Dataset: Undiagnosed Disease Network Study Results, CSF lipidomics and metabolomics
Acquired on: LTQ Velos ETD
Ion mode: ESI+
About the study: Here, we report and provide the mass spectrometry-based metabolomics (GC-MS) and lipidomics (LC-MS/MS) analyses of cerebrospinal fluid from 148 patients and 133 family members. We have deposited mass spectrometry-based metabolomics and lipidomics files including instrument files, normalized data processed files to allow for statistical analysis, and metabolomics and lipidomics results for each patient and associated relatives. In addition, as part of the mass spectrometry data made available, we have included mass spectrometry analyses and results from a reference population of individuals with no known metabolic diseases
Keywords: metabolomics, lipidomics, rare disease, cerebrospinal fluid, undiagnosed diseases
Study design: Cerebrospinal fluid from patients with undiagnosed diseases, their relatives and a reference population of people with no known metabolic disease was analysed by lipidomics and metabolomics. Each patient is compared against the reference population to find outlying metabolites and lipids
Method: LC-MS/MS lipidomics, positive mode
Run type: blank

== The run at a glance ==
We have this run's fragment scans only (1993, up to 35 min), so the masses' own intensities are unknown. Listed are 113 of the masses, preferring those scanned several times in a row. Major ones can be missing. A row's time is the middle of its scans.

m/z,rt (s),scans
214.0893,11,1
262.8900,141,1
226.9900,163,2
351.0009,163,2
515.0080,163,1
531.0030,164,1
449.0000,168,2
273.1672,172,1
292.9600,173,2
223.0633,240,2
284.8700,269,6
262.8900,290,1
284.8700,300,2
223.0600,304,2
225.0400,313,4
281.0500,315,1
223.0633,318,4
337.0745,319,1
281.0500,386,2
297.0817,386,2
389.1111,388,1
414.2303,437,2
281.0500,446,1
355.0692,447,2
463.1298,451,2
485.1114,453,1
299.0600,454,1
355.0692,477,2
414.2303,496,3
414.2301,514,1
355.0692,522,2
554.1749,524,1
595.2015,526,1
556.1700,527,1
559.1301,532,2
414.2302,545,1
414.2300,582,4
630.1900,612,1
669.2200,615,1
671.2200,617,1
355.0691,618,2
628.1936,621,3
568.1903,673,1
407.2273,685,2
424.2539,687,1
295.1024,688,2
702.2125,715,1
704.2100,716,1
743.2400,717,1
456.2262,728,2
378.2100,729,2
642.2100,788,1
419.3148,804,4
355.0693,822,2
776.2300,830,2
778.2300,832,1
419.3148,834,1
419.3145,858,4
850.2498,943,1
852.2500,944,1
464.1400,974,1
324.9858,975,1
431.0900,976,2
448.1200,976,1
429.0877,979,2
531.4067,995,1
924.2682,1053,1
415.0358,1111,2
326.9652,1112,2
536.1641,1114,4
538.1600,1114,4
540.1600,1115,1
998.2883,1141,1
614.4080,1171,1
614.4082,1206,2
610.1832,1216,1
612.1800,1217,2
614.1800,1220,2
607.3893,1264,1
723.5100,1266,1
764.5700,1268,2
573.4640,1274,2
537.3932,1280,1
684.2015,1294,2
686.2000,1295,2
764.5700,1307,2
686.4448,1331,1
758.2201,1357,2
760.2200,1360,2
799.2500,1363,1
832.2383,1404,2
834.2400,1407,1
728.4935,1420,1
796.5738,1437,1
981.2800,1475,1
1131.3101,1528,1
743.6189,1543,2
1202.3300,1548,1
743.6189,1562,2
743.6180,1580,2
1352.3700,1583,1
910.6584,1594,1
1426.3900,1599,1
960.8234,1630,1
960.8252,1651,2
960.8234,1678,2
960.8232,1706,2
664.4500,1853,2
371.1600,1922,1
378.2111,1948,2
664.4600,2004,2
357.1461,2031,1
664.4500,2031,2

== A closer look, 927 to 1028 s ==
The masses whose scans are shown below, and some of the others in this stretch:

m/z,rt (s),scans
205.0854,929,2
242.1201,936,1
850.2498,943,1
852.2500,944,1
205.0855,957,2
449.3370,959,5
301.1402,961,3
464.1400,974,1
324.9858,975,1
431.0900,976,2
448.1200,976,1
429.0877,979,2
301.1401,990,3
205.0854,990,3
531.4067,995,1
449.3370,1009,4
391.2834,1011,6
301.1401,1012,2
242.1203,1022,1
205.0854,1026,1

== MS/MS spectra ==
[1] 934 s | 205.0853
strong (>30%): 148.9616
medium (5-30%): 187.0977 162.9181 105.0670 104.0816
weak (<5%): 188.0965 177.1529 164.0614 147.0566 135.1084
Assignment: Best ion formula, uncertain: C12H13O3+. A better scan would help confirm this. Much of the strong signal is not assigned to this ion.

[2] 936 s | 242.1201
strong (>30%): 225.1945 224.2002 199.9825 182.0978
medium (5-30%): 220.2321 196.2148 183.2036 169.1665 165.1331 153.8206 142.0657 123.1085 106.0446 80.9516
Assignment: Precursor loses C2H4O2 to 182.0978. Fragments with one fitting formula: 142.0657 C10H8N+.

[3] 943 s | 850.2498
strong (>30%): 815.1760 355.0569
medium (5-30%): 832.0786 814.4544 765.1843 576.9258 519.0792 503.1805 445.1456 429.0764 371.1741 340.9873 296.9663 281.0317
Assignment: Reads as siloxane background ion. A better scan would help confirm this. Estimated probability 0.93.

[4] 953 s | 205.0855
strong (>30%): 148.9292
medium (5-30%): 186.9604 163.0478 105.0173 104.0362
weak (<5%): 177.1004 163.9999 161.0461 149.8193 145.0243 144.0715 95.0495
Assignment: Ion formula C12H13O3+; adduct and structure open. A better scan would help confirm this. Much of the strong signal is not assigned to this ion.

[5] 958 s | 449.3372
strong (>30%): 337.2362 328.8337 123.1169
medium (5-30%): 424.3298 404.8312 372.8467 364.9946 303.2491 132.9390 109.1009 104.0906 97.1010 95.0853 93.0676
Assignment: Fragments with one fitting formula: 123.1169 C9H15+, 97.1010 C7H13+, 95.0853 C7H11+.

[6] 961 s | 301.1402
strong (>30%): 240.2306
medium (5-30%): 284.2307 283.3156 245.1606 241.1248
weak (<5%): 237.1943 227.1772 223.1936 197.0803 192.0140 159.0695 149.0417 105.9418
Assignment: Ion formula C16H22NaO4+; adduct and structure open. Another ion of the same compound would help confirm this.

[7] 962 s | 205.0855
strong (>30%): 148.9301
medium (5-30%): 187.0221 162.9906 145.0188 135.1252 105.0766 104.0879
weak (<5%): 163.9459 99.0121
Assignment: Best ion formula, uncertain: C12H13O3+. A better scan would help confirm this. Much of the strong signal is not assigned to this ion.

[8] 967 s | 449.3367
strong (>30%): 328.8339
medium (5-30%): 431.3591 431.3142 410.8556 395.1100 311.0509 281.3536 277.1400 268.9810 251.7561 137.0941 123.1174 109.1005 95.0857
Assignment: Fragments with one fitting formula: 123.1174 C9H15+, 95.0857 C7H11+.

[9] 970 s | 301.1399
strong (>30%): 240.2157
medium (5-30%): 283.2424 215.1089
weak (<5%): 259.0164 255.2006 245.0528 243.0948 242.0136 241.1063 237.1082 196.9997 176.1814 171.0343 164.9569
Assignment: Ion formula C16H22NaO4+; adduct and structure open. Another ion of the same compound would help confirm this.

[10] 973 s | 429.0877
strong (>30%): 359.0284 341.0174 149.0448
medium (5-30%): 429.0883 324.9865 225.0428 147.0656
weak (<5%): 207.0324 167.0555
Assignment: Reads as siloxane background ion. Estimated probability 0.95.

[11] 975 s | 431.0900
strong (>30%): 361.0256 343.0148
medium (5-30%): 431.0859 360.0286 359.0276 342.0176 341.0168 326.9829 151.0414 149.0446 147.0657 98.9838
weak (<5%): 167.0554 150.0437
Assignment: Reads as inorganic or metal-containing ion. A better scan would help confirm this. Estimated probability 0.72.

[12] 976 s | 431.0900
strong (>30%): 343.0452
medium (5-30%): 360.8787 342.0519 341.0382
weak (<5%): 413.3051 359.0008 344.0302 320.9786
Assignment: Reads as inorganic or metal-containing ion. A better scan would help confirm this. Estimated probability 0.75.

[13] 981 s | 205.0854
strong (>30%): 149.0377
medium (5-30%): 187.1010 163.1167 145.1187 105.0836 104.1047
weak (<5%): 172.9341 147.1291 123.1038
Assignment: Best ion formula, uncertain: C12H13O3+. A better scan would help confirm this.

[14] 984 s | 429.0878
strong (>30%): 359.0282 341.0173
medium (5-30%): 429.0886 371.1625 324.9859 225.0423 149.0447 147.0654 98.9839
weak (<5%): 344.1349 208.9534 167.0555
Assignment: Reads as siloxane background ion. Estimated probability 0.95.

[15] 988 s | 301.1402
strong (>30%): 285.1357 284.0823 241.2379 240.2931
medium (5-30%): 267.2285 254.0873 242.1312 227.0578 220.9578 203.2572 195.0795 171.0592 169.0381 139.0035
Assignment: Ion formula C16H22NaO4+; adduct and structure open. Another ion of the same compound would help confirm this.

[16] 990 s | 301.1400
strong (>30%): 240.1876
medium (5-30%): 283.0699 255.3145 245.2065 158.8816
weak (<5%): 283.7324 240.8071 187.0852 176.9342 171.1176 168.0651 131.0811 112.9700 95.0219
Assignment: Ion formula C16H22NaO4+; adduct and structure open. Another ion of the same compound would help confirm this.

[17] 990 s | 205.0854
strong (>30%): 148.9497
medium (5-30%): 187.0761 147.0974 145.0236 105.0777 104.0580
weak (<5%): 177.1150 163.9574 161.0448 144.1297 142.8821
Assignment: Best ion formula, uncertain: C12H13O3+. A better scan would help confirm this. Much of the strong signal is not assigned to this ion.

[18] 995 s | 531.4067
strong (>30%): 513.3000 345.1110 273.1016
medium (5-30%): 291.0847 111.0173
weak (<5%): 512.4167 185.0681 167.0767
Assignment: Best ion formula, uncertain: C30H59O5S+. A better scan would help confirm this. Much of the strong signal is not assigned to this ion.

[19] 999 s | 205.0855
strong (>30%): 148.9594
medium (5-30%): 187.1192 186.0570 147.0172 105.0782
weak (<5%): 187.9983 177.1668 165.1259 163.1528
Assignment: Best ion formula, uncertain: C12H13O3+. A better scan would help confirm this. Much of the strong signal is not assigned to this ion.

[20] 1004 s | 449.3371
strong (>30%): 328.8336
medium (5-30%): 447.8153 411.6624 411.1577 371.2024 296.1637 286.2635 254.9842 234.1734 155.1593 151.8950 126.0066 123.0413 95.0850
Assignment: Best ion formula, uncertain: C26H45N2O4+. A better scan would help confirm this.

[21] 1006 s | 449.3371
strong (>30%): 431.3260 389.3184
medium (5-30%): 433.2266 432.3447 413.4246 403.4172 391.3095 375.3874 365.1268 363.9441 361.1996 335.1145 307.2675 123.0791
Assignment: Best ion formula, uncertain: C26H45N2O4+. Estimated probability 0.81.
Annotated peaks:
m/z 389.3184 C24H41N2O2+ (C2H4O2 lost)
m/z 431.3260 C26H43N2O3+ (H2O lost)

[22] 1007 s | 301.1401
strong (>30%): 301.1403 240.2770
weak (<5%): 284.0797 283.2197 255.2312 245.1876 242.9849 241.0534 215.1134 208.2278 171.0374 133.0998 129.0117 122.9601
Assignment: Ion formula C16H22NaO4+; adduct and structure open. Another ion of the same compound would help confirm this.

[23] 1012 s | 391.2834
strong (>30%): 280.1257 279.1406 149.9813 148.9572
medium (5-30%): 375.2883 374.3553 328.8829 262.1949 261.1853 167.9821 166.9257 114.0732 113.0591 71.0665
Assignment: Best ion formula, uncertain: C24H39O4+. A better scan would help confirm this. Much of the strong signal is not assigned to this ion.

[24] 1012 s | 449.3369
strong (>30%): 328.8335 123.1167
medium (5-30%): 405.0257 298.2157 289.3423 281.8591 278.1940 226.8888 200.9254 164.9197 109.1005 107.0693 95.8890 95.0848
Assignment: Best ion formula, uncertain: C26H45N2O4+. A better scan would help confirm this.

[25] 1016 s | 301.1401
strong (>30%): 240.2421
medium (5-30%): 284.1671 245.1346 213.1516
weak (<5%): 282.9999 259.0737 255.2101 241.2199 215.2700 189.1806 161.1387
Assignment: Ion formula C16H22NaO4+; adduct and structure open. Another ion of the same compound would help confirm this.

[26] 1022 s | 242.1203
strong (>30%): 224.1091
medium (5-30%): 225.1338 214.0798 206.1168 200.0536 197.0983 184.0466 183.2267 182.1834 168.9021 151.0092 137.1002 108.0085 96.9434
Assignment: Precursor loses H2O to 224.1091. Tentative formulas, best first: C12H20NO2S+, score 0.21.

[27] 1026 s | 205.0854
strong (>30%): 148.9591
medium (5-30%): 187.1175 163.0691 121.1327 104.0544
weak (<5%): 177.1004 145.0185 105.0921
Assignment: Best ion formula, uncertain: C12H13O3+. A better scan would help confirm this. Much of the strong signal is not assigned to this ion.

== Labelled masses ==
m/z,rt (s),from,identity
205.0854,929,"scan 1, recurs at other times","tentatively C12H13O3+ (the spectrum may be mixed) (perhaps background, or a peak's tail)"
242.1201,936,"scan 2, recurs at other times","unassigned (perhaps background, or a peak's tail)"
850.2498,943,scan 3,probably a siloxane background ion
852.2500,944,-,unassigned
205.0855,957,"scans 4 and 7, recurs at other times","probably C12H13O3+ (the spectrum may be mixed) (perhaps background, or a peak's tail)"
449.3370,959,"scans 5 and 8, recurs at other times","unassigned (perhaps background, or a peak's tail)"
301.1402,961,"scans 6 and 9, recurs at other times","probably C16H22NaO4+ (perhaps background, or a peak's tail)"
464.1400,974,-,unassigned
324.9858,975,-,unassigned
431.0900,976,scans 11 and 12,probably an inorganic or metal-containing ion
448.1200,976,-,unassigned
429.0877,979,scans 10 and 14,probably a siloxane background ion
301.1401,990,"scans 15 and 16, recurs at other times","probably C16H22NaO4+ (perhaps background, or a peak's tail)"
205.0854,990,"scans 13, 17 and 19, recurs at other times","tentatively C12H13O3+ (perhaps background, or a peak's tail)"
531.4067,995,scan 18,tentatively C30H59O5S+ (the spectrum may be mixed)
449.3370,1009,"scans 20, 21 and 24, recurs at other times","tentatively C26H45N2O4+ (perhaps background, or a peak's tail)"
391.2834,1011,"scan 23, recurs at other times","tentatively C24H39O4+ (the spectrum may be mixed) (perhaps background, or a peak's tail)"
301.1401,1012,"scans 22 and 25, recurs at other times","probably C16H22NaO4+ (perhaps background, or a peak's tail)"
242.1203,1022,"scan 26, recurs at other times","unassigned (perhaps background, or a peak's tail)"
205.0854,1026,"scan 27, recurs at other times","tentatively C12H13O3+ (the spectrum may be mixed) (perhaps background, or a peak's tail)"